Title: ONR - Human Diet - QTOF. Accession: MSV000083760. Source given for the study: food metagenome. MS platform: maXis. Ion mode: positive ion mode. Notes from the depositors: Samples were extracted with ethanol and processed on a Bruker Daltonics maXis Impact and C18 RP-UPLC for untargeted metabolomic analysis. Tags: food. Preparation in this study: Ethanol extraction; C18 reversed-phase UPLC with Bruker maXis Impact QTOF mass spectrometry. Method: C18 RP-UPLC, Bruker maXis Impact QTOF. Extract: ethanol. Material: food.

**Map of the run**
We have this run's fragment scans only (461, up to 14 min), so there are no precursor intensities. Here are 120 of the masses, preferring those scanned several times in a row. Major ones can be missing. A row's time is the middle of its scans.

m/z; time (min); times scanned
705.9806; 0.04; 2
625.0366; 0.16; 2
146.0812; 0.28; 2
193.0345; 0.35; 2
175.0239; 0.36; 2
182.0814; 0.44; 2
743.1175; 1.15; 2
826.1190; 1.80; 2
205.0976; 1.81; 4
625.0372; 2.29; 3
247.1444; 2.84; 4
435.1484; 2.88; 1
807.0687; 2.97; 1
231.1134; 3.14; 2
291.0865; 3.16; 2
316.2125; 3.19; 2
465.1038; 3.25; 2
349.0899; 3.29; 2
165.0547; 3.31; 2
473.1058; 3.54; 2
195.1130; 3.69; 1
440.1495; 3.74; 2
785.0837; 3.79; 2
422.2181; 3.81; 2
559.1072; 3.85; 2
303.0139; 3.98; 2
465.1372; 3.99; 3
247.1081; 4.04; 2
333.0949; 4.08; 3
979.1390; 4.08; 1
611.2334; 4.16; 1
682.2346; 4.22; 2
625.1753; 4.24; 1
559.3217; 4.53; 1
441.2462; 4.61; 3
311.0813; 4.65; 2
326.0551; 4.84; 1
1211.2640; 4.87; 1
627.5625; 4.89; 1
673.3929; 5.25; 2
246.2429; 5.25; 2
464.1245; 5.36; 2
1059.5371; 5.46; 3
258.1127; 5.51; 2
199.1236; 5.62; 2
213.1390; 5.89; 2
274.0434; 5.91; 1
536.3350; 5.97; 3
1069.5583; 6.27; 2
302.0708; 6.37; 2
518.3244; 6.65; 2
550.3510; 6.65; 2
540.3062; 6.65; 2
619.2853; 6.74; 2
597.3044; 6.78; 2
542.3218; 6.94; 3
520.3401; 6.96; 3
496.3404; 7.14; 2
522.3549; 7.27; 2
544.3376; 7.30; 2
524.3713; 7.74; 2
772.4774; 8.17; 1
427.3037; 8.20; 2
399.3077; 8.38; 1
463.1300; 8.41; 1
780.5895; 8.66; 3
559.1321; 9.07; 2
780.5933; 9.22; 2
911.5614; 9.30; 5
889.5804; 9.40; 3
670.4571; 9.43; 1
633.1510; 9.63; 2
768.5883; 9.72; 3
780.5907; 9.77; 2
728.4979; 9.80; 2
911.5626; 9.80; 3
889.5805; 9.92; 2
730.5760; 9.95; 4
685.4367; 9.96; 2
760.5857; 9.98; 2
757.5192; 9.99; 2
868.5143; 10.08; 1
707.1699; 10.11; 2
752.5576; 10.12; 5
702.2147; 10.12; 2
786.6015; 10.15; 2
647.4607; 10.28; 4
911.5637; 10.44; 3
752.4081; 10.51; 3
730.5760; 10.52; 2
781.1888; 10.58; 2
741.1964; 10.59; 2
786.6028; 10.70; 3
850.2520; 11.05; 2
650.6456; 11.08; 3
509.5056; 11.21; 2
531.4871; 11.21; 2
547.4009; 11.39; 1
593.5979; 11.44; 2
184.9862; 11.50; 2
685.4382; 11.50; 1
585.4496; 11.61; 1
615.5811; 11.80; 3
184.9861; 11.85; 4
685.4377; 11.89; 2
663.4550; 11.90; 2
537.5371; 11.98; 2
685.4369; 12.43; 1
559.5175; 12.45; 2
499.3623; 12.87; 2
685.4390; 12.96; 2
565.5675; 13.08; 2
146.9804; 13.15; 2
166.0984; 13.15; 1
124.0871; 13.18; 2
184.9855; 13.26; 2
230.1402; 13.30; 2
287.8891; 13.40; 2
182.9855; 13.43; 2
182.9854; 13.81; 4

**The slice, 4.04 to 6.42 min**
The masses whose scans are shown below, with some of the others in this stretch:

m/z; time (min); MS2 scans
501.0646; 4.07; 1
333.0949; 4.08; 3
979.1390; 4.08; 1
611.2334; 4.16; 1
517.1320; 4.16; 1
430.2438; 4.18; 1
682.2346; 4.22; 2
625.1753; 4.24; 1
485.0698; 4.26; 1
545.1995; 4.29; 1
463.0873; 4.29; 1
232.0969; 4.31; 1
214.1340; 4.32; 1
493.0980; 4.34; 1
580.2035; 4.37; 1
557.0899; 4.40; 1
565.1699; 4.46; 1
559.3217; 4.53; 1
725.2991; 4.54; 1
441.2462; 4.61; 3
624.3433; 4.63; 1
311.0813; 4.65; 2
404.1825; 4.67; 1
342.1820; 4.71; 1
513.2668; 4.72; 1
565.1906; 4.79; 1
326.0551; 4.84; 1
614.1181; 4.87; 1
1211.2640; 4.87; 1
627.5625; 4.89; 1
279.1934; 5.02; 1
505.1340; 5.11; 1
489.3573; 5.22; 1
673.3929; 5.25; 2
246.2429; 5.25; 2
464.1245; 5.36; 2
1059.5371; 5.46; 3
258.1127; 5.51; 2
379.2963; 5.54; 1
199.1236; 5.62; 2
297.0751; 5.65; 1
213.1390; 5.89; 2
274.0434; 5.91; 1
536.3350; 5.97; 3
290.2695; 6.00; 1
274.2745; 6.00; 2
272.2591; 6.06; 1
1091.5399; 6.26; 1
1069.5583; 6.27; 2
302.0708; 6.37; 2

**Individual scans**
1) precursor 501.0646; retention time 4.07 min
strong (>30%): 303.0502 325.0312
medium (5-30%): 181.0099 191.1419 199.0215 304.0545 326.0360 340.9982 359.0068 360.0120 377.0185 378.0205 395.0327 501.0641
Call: [M+Na]+ of C21H18O13; a weak lead is Quercetin-3-O-glucuronide, O=C(O)C1OC(Oc2c(-c3ccc(O)c(O)c3)oc3cc(O)cc(O)c3c2=O)C(O)C(O)C1O or something close to it. Estimated probability 0.62.
Peak formulas, by exact mass:
- m/z 199.0215 C6H8NaO6+
- m/z 303.0502 C15H11O7+
- m/z 325.0312 C15H10NaO7+
- m/z 501.0641 C21H18NaO13+ (precursor)
Structure candidates for C21H18O13 [M+Na]+, most likely first:
- Quercetin-3-O-glucuronide, O=C(O)C1OC(Oc2c(-c3ccc(O)c(O)c3)oc3cc(O)cc(O)c3c2=O)C(O)C(O)C1O (29%)
- Hypolaetin 8-glucuronide, O=C(O)C1OC(Oc2c(O)cc(O)c3c(=O)cc(-c4ccc(O)c(O)c4)oc23)C(O)C(O)C1O (7%)
- O=C(O)C1OC(Oc2cc3oc(-c4ccc(O)c(O)c4)cc(=O)c3c(O)c2O)C(O)C(O)C1O (5%)
- something else (59%)

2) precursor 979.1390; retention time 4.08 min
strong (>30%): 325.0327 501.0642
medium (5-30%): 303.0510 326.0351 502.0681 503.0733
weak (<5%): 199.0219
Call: Elutes with scan 1, and the two masses fit one molecule, C21H18O13, as [M+Na]+ there and [2M+Na]+ here. So this ion is probably C42H36NaO26+.
Peak formulas, by exact mass:
- m/z 199.0219 C6H8NaO6+
- m/z 303.0510 C15H11O7+
- m/z 325.0327 C15H10NaO7+
- m/z 501.0642 C21H18NaO13+

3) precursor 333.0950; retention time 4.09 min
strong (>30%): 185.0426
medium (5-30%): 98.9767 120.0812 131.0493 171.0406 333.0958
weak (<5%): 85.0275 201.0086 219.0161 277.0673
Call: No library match. Candidate ion formulas, none certain: C13H13N6O5+, score 0.15. Small ions: 171.0406 C6H7N2O4+, 120.0812 C8H10N+.

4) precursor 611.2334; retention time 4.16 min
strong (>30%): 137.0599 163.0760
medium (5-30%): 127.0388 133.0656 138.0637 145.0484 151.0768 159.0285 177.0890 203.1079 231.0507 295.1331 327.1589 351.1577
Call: Ion C29H39O14+, likely [M+H]+ of C29H38O14; structure open. Estimated probability 0.93. Likely class: Lignan glycosides.
Peak formulas, by exact mass:
- m/z 127.0388 C6H7O3+
- m/z 133.0656 C9H9O+
- m/z 137.0599 C8H9O2+
- m/z 159.0285 C6H7O5+
- m/z 163.0760 C10H11O2+
- m/z 203.1079 C13H15O2+
- m/z 231.0507 C9H11O7+
- m/z 295.1331 C19H19O3+
- m/z 327.1589 C20H23O4+
Structure candidates for C29H38O14 [M+H]+, most likely first:
- COc1cc(CC(CO)C(COC2OC(COC(=O)CC(=O)O)C(O)C(O)C2O)Cc2ccc(O)c(OC)c2)ccc1O (in silico) (18%)
- something else (82%)

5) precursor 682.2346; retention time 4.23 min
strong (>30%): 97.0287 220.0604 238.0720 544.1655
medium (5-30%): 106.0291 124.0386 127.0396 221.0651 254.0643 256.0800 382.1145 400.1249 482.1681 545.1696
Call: Ion C31H40NO16+, likely [M+H]+ of C31H39NO16; structure open. Estimated probability 0.82.
Peak formulas, by exact mass:
- m/z 97.0287 C5H5O2+
- m/z 106.0291 C6H4NO+
- m/z 124.0386 C6H6NO2+
- m/z 127.0396 C6H7O3+
- m/z 220.0604 C11H10NO4+
- m/z 238.0720 C11H12NO5+
- m/z 382.1145 C17H20NO9+
- m/z 400.1249 C17H22NO10+
- m/z 482.1681 C22H28NO11+
- m/z 544.1655 C23H30NO14+

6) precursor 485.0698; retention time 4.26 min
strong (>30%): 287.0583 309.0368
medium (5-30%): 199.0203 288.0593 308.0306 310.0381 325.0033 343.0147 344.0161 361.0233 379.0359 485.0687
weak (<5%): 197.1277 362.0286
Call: [M+Na]+ of C21H18O12; a weak lead is Luteolin 7-glucuronide, O=C(O)C1OC(Oc2cc(O)c3c(=O)cc(-c4ccc(O)c(O)c4)oc3c2)C(O)C(O)C1O or something close to it.

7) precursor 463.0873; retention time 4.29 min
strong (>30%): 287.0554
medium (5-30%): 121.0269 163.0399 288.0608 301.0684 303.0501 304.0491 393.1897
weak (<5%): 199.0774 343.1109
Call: Elutes with scan 6, and together they fit one molecule, C21H18O12, as [M+Na]+ there and [M+H]+ here. So this ion is probably C21H19O12+.
Peak formulas, by exact mass:
- m/z 163.0399 C9H7O3+
- m/z 287.0554 C15H11O6+
- m/z 303.0501 C15H11O7+
Structure candidates, most likely first:
- O=C(O)C1OC(Oc2cc3c(O)cc(O)cc3[o+]c2-c2ccc(O)c(O)c2)C(O)C(O)C1O as [M]+ (10%)
- O=C(O)C1OC(Oc2cc(O)c3cc(O)c(-c4ccc(O)c(O)c4)[o+]c3c2)C(O)C(O)C1O as [M]+ (5%)
- Luteolin 7-glucuronide, O=C(O)C1OC(Oc2cc(O)c3c(=O)cc(-c4ccc(O)c(O)c4)oc3c2)C(O)C(O)C1O as [M+H]+ (4%)
- something else (81%)

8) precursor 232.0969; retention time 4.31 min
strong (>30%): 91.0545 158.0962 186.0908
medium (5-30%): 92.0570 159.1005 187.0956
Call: Ion C13H14NO3+, likely [M+H]+ of C13H13NO3; structure open. Estimated probability 0.86.
Peak formulas, by exact mass:
- m/z 91.0545 C7H7+
- m/z 158.0962 C11H12N+ loss of C2H2O3
- m/z 186.0908 C12H12NO+ loss of CH2O2
Structure candidates for C13H13NO3 [M+H]+, most likely first:
- O=C(O)C(Cc1ccccc1)N1CC=CC1=O (in silico) (9%)
- O=C(O)C1CCC(=O)N1C=Cc1ccccc1 (in silico) (4%)
- 1-benzyl-3-oxa-8-azabicyclo[3.2.1]octane-2,4-dione, O=C1OC(=O)C2(Cc3ccccc3)CCC1N2 (4%)
- something else (83%)

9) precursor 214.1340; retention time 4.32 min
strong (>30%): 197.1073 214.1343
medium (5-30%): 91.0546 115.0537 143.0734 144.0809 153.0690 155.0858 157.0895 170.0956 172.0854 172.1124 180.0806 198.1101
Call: Ion C13H16N3+, likely [M+H]+ of C13H15N3; structure open. Estimated probability 0.99.
Peak formulas, by exact mass:
- m/z 91.0546 C7H7+
- m/z 115.0537 C9H7+ loss of C4H9N3
- m/z 143.0734 C10H9N+•
- m/z 144.0809 C10H10N+ loss of C3H6N2
- m/z 155.0858 C12H11+ loss of CH5N3
- m/z 157.0895 C11H11N+•
- m/z 172.1124 C12H14N+ loss of CH2N2
- m/z 197.1073 C13H13N2+ loss of NH3
- m/z 214.1343 C13H16N3+ (precursor)

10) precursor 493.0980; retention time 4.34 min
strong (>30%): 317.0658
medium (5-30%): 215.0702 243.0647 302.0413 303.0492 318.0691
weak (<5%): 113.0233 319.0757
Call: [M+H]+, C22H20O13, COc1cc(-c2oc3cc(O)cc(O)c3c(=O)c2OC2OC(C(=O)O)C(O)C(O)C2O)ccc1O, 6-[5,7-dihydroxy-2-(4-hydroxy-3-methoxyphenyl)-4-oxochromen-3-yl]oxy-3,4,5-trihydroxyoxane-2-carboxylic acid [level 2] No standard was run, so an isomer is possible.
Peak formulas, by exact mass:
- m/z 113.0233 C5H5O3+
- m/z 303.0492 C15H11O7+
- m/z 317.0658 C16H13O7+

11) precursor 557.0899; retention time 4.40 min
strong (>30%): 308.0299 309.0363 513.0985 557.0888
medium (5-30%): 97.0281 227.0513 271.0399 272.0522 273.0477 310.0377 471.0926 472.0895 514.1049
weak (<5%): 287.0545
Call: Ion C24H22NaO14+, likely [M+Na]+ of C24H22O14; structure open. Estimated probability 0.96. Likely class: Flavonoids.
Peak formulas, by exact mass:
- m/z 97.0281 C5H5O2+
- m/z 287.0545 C15H11O6+
- m/z 308.0299 C15H9NaO6+•
- m/z 309.0363 C15H10NaO6+
- m/z 471.0926 C23H19O11+ loss of CH3NaO3
- m/z 557.0888 C24H22NaO14+ (precursor)
Structure candidates for C24H22O14 [M+Na]+, most likely first:
- UNII-Y21Y84KXUM, O=C(O)CC(=O)OCC1OC(Oc2c(-c3ccc(O)cc3)oc3cc(O)cc(O)c3c2=O)C(O)C(O)C1O (49%)
- O=C(O)CC(=O)OC1C(O)C(CO)OC(Oc2c(-c3ccc(O)cc3)oc3cc(O)cc(O)c3c2=O)C1O (13%)
- O=C(O)CC(=O)OC1C(CO)OC(Oc2c(-c3ccc(O)cc3)oc3cc(O)cc(O)c3c2=O)C(O)C1O (11%)
- something else (27%)

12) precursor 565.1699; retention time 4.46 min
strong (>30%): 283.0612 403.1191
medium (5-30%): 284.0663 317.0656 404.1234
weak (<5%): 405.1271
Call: Best ion formula, uncertain: C30H29O11+. Estimated probability 0.65.
Peak formulas, by exact mass:
- m/z 283.0612 C16H11O5+
- m/z 317.0656 C16H13O7+
- m/z 403.1191 C24H19O6+

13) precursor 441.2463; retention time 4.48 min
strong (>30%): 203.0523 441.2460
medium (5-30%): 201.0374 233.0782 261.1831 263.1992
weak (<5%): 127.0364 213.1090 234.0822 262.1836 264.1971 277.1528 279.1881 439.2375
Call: Ion C21H38NaO8+, likely [M+Na]+ of C21H38O8; structure open. Estimated probability 0.96.
Peak formulas, by exact mass:
- m/z 127.0364 C4H8NaO3+
- m/z 201.0374 C6H10NaO6+
- m/z 203.0523 C6H12NaO6+
- m/z 261.1831 C15H26NaO2+
- m/z 263.1992 C15H28NaO2+
- m/z 441.2460 C21H38NaO8+ (precursor)

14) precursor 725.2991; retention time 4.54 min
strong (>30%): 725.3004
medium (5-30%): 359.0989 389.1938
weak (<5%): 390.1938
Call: Ion C33H50NaO16+, likely [M+Na]+ of C33H50O16; structure open. Estimated probability 0.71.
Peak formulas, by exact mass:
- m/z 359.0989 C15H19O10+
- m/z 389.1938 C20H30NaO6+
- m/z 725.3004 C33H50NaO16+ (precursor)

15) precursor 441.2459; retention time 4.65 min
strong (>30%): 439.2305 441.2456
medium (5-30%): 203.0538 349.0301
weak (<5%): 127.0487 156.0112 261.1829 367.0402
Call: The ion is C21H38NaO8+. A better scan would help confirm this.

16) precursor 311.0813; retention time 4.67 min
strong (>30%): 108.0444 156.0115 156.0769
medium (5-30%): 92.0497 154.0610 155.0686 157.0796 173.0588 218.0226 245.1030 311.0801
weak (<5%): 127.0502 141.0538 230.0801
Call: [M+H]+ of C12H14N4O4S, probably Sulfadimethoxine, COc1cc(NS(=O)(=O)c2ccc(N)cc2)nc(OC)n1. Estimated probability 0.79. Likely class: Benzene and substituted derivatives.
Peak formulas, by exact mass:
- m/z 92.0497 C6H6N+ from *c1ccc(N)cc1
- m/z 108.0444 C6H6NO+
- m/z 127.0502 C5H7N2O2+
- m/z 154.0610 C6H8N3O2+ from *Nc1cc(OC)nc(OC)n1
- m/z 156.0115 C6H6NO2S+ from *S(=O)(=O)c1ccc(N)cc1
- m/z 156.0769 C6H10N3O2+ from *Nc1cc(OC)nc(OC)n1
- m/z 218.0226 C6H8N3O4S+ from *S(=O)(=O)Nc1cc(OC)nc(OC)n1
- m/z 245.1030 C12H13N4O2+ loss of H2O2S
- m/z 311.0801 C12H15N4O4S+ (precursor)
Structure candidates for C12H14N4O4S [M+H]+, most likely first:
- Sulfadimethoxine, COc1cc(NS(=O)(=O)c2ccc(N)cc2)nc(OC)n1 (79%)
- sulphamoprine, COc1cc(OC)nc(NS(=O)(=O)c2ccc(N)cc2)n1 (9%)
- Sulfadoxine, COc1ncnc(NS(=O)(=O)c2ccc(N)cc2)c1OC (5%)
- something else (7%)

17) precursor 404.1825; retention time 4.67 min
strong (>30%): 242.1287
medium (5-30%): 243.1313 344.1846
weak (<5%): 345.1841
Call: Best ion formula, uncertain: C20H26N3O6+. Estimated probability 0.64.
Peak formulas, by exact mass:
- m/z 242.1287 C14H16N3O+
Structure candidates for C20H25N3O6 [M+H]+, most likely first:
- Cc1cc(C2CC2)nc(Nc2ccc(OC3OC(CO)C(O)C(O)C3O)cc2)n1 (in silico) (16%)
- something else (84%)

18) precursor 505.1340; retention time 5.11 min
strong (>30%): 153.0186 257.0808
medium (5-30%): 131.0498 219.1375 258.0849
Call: Ion C24H25O12+, likely [M+H]+ of C24H24O12; structure open. Estimated probability 0.97. Likely class: Flavonoids.
Peak formulas, by exact mass:
- m/z 131.0498 C9H7O+
- m/z 153.0186 C7H5O4+
- m/z 219.1375 C14H19O2+
- m/z 257.0808 C15H13O4+
Structure candidates for C24H24O12 [M+H]+, most likely first:
- O=C(O)CC(=O)OCC1OC(Oc2cc(O)c3c(c2)OC(c2ccccc2)CC3=O)C(O)C(O)C1O (in silico) (21%)
- something else (79%)

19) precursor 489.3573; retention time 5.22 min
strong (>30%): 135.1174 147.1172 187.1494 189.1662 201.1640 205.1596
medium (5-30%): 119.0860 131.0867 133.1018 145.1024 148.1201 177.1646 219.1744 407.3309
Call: C30H48O5, seen as [M+H]+. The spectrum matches euscaphic acid, C12(C)CCC3(C(=O)O)CCC(C)C(C)(O)C3C1=CCC1C3(C)CC(O)C(O)C(C)(C)C3CCC12C (MSI level 2). The isomer arjunic acid (CC1(C)CCC2(C(=O)O)CCC3(C)C(=CCC4C5(C)CC(O)C(O)C(C)(C)C5CCC43C)C2C1O) fits about as well. (Lipids and lipid-like molecules > Prenol lipids).
Peak formulas, by exact mass:
- m/z 119.0860 C9H11+
- m/z 133.1018 C10H13+
- m/z 135.1174 C10H15+
- m/z 147.1172 C11H15+
- m/z 177.1646 C13H21+
- m/z 187.1494 C14H19+
- m/z 201.1640 C15H21+
- m/z 205.1596 C14H21O+
- m/z 219.1744 C15H23O+
- m/z 407.3309 C29H43O+

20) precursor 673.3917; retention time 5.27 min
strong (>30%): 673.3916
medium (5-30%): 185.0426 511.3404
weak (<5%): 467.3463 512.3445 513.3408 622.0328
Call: Ion C36H58NaO10+, likely [M+Na]+ of C36H58O10; structure open. Estimated probability 0.98.
Peak formulas, by exact mass:
- m/z 185.0426 C6H10NaO5+
- m/z 511.3404 C30H48NaO5+
- m/z 673.3916 C36H58NaO10+ (precursor)
Structure candidates for C36H58O10 [M+Na]+, most likely first:
- Pedunculoside, CC1CCC2(C(=O)OC3OC(CO)C(O)C(O)C3O)CCC3(C)C(=CCC4C5(C)CCC(O)C(C)(CO)C5CCC43C)C2C1(C)O (7%)
- CC1C(CO)CCC2(C(=O)OC3OC(CO)C(O)C(O)C3O)CCC3(C)C(=CCC4C5(C)CC(O)C(O)C(C)(C)C5CCC43C)C12 (4%)
- Rosamultin, CC1CCC2(C(=O)OC3OC(CO)C(O)C(O)C3O)CCC3(C)C(=CCC4C5(C)CC(O)C(O)C(C)(C)C5CCC43C)C2C1(C)O (3%)
- something else (86%)

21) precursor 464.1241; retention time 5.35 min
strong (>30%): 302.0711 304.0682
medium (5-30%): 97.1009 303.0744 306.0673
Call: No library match. Formula: undetermined. Neutral losses: C6H10O5 to 302.0711. Small ions: 97.1009 C7H13+.

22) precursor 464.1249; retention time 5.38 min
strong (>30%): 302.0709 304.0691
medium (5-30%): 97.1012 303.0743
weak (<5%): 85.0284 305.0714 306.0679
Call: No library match. Candidate ion formulas, none certain: C15H30NO11S2+, score 0.33. Neutral losses: C6H10O5 to 302.0709. Small ions: 97.1012 C7H13+.

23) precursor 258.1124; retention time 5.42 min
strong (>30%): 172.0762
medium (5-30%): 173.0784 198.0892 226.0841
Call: Ion C15H16NO3+, likely [M+H]+ of C15H15NO3; structure open. A better scan would help confirm this. Estimated probability 0.88.
Peak formulas, by exact mass:
- m/z 172.0762 C11H10NO+ loss of C4H6O2

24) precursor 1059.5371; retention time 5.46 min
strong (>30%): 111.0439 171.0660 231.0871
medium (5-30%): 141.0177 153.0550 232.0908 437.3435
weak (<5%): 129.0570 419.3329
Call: The ion is C52H83O22+. Estimated probability 0.99. Likely class: Prenol lipids.
Peak formulas, by exact mass:
- m/z 111.0439 C6H7O2+
- m/z 141.0177 C6H5O4+
- m/z 153.0550 C8H9O3+
- m/z 171.0660 C8H11O4+
- m/z 231.0871 C10H15O6+
- m/z 419.3329 C30H43O+
- m/z 437.3435 C30H45O2+

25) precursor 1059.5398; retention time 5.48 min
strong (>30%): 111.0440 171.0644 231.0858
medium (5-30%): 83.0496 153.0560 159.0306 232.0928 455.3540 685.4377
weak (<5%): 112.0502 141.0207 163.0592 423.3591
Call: Ion C52H83O22+, likely [M+H]+ of C52H82O22; structure open. Estimated probability 0.83. Likely class: Prenol lipids. A better scan would help confirm this.
Peak formulas, by exact mass:
- m/z 83.0496 C5H7O+
- m/z 111.0440 C6H7O2+
- m/z 231.0858 C10H15O6+
- m/z 455.3540 C30H47O3+
- m/z 685.4377 C33H65O14+

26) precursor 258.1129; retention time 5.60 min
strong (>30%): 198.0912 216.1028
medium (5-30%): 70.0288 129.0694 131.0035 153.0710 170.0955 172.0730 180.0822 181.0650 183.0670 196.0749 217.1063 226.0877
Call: Ion C15H16NO3+, likely [M+H]+ of C15H15NO3; structure open. Estimated probability 0.98.
Peak formulas, by exact mass:
- m/z 70.0288 C3H4NO+
- m/z 129.0694 C10H9+
- m/z 153.0710 C12H9+
- m/z 181.0650 C13H9O+ loss of C2H7NO2
- m/z 198.0912 C13H12NO+ loss of C2H4O2
- m/z 216.1028 C13H14NO2+ loss of C2H2O

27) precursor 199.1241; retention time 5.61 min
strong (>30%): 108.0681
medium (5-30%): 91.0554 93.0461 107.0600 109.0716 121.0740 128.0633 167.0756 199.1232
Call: Best ion formula, uncertain: C13H15N2+. This spectrum alone may not be enough to confirm it. Estimated probability 0.56.
Peak formulas, by exact mass:
- m/z 107.0600 C6H7N2+ loss of C7H8
- m/z 108.0681 C6H8N2+•
- m/z 199.1232 C13H15N2+ (precursor)

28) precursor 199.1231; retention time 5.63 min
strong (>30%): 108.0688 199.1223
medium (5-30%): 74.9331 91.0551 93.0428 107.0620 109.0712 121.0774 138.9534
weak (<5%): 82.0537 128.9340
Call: Ion C13H15N2+, likely [M+H]+ of C13H14N2; structure open. This spectrum alone may not be enough to confirm it. Estimated probability 0.70.
Peak formulas, by exact mass:
- m/z 91.0551 C7H7+
- m/z 108.0688 C6H8N2+•
- m/z 199.1223 C13H15N2+ (precursor)

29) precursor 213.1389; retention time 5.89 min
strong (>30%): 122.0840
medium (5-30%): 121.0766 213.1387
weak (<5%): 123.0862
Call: Ion C14H17N2+, likely [M+H]+ of C14H16N2; structure open. Estimated probability 1.00.
Peak formulas, by exact mass:
- m/z 121.0766 C7H9N2+ loss of C7H8
- m/z 122.0840 C7H10N2+•
- m/z 213.1387 C14H17N2+ (precursor)
Structure candidates for C14H16N2 [M+H]+, most likely first:
- 3,5-dimethyl-2-(2-phenylethyl)pyrazine, Cc1cnc(CCc2ccccc2)c(C)n1 (9%)
- 2,5-dimethyl-3-(2-phenylethyl)pyrazine, Cc1cnc(C)c(CCc2ccccc2)n1 (in silico) (3%)
- something else (88%)

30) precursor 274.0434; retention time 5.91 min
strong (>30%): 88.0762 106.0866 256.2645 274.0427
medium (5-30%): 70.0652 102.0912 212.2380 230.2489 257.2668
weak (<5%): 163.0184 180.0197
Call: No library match. Formula: undetermined. Small ions: 70.0652 C4H8N+.

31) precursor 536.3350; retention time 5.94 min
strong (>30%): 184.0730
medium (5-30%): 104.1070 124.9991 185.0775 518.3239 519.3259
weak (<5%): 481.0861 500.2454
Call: Ion C26H51NO8P+, likely [M+H]+ of C26H50NO8P; structure open. Estimated probability 0.80. Likely class: Glycerophospholipids.
Peak formulas, by exact mass:
- m/z 104.1070 C5H14NO+
- m/z 124.9991 C2H6O4P+
- m/z 184.0730 C5H15NO4P+
- m/z 518.3239 C26H49NO7P+ loss of H2O

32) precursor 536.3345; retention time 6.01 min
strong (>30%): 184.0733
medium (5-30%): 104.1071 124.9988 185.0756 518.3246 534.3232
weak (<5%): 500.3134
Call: Ion C26H51NO8P+, likely [M+H]+ of C26H50NO8P; structure open. Estimated probability 0.79.
Peak formulas, by exact mass:
- m/z 104.1071 C5H14NO+
- m/z 184.0733 C5H15NO4P+
- m/z 500.3134 C26H47NO6P+ loss of 2 H2O
- m/z 518.3246 C26H49NO7P+ loss of H2O

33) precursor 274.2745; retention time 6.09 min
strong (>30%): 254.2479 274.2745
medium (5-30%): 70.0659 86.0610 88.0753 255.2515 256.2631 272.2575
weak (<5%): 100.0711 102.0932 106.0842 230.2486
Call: The ion is C16H36NO2+.

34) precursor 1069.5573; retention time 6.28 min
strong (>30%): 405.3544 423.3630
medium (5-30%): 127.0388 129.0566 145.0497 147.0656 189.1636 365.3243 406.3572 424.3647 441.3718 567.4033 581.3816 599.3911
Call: [M+H]+ of C54H84O21; a weak lead is Soyasaponin bg, CC1=C(O)C(=O)CC(OC2CC(C)(C)CC3C4=CCC5C6(C)CCC(OC7OC(C(=O)O)C(O)C(O)C7OC7OC(CO)C(O)C(O)C7OC7OC(C)C(O)C(O)C7O)C(C)(CO)C6CCC5(C)C4(C)CCC23C)O1 or something close to it. Estimated probability 0.70.
Peak formulas, by exact mass:
- m/z 127.0388 C6H7O3+
- m/z 145.0497 C6H9O4+
- m/z 147.0656 C6H11O4+
- m/z 189.1636 C14H21+
- m/z 423.3630 C30H47O+
- m/z 441.3718 C30H49O2+

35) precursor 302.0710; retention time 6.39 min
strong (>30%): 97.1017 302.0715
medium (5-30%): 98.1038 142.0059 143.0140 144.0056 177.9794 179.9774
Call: [M+H]+ of C14H17Cl2NO2, probably Fenhexamid, CC1(C(=O)Nc2ccc(O)c(Cl)c2Cl)CCCCC1. Estimated probability 0.73. Likely class: Benzene and substituted derivatives.
Peak formulas, by exact mass:
- m/z 97.1017 C7H13+ from *C1(C)CCCCC1
- m/z 142.0059 C6H5ClNO+
- m/z 143.0140 C6H6ClNO+•
- m/z 302.0715 C14H18Cl2NO2+ (precursor)
Structure candidates for C14H17Cl2NO2 [M+H]+, most likely first:
- Fenhexamid, CC1(C(=O)Nc2ccc(O)c(Cl)c2Cl)CCCCC1 (73%)
- CC1(C(=O)Nc2cc(Cl)c(O)c(Cl)c2)CCCCC1 (10%)
- something else (17%)

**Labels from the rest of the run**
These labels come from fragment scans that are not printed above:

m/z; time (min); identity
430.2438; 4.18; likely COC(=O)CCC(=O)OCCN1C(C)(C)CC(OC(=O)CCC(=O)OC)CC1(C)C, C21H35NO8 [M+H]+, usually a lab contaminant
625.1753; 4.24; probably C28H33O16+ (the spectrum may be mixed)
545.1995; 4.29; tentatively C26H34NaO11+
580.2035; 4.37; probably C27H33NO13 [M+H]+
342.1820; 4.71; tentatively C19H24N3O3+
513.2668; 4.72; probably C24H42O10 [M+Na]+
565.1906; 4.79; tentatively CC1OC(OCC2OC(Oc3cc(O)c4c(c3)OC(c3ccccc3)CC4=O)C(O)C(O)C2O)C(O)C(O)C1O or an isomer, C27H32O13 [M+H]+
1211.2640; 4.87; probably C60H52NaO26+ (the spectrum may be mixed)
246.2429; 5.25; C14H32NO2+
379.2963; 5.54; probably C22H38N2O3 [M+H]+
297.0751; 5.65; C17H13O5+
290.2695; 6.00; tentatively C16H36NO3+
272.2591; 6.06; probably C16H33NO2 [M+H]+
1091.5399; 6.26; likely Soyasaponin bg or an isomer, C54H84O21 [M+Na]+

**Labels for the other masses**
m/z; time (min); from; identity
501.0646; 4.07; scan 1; tentatively Quercetin-3-O-glucuronide or an isomer, C21H18O13 [M+Na]+
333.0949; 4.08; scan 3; unknown
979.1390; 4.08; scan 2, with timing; probably [2M+Na]+ of the molecule that gives 501.0646 (tentatively Quercetin-3-O-glucuronide or an isomer)
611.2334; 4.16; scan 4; probably C29H38O14 [M+H]+
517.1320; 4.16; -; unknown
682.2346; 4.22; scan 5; probably C31H39NO16 [M+H]+
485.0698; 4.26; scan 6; tentatively Luteolin 7-glucuronide or an isomer, C21H18O12 [M+Na]+
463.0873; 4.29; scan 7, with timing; probably [M+H]+ of the molecule that gives 485.0698 (tentatively Luteolin 7-glucuronide or an isomer)
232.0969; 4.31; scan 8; probably C13H13NO3 [M+H]+
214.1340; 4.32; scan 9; probably C13H15N3 [M+H]+
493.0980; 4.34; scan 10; putatively 6-[5,7-dihydroxy-2-(4-hydroxy-3-methoxyphenyl)-4-oxochromen-3-yl]oxy-3,4,5-trihydroxyoxane-2-carboxylic acid or an isomer, C22H20O13 [M+H]+
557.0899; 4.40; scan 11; probably C24H22O14 [M+Na]+
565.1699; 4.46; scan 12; tentatively C30H29O11+
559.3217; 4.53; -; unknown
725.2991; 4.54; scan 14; probably C33H50O16 [M+Na]+
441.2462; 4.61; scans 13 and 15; probably C21H38O8 [M+Na]+
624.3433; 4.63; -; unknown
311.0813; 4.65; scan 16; likely Sulfadimethoxine, C12H14N4O4S [M+H]+, often an added standard
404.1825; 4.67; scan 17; tentatively C20H26N3O6+
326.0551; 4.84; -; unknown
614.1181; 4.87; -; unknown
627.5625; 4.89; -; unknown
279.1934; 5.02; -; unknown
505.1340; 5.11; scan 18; probably C24H24O12 [M+H]+
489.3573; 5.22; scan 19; putatively euscaphic acid or an isomer, C30H48O5 [M+H]+
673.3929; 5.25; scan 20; probably C36H58O10 [M+Na]+
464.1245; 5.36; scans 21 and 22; unknown
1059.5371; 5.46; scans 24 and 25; probably C52H82O22 [M+H]+
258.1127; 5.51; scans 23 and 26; probably C15H15NO3 [M+H]+
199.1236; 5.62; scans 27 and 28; probably C13H14N2 [M+H]+
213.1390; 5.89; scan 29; probably C14H16N2 [M+H]+
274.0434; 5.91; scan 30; unknown
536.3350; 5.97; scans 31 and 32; probably C26H50NO8P [M+H]+
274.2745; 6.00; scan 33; probably C16H36NO2+
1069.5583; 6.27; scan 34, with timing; probably [M+H]+ of the molecule that gives 1091.5399 (likely Soyasaponin bg or an isomer)
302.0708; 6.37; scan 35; likely Fenhexamid, C14H17Cl2NO2 [M+H]+

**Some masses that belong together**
- At 4.07 min, 2 masses probably come from one molecule, tentatively Quercetin-3-O-glucuronide or an isomer (C21H18O13): 501.0646 [M+Na]+ and 979.1390 [2M+Na]+.
- At 4.26 min, 2 masses probably come from one molecule, tentatively Luteolin 7-glucuronide or an isomer (C21H18O12): 485.0698 [M+Na]+ and 463.0873 [M+H]+.
- At 6.26 min, 2 masses probably come from one molecule, likely Soyasaponin bg or an isomer (C54H84O21): 1091.5399 [M+Na]+ and 1069.5583 [M+H]+.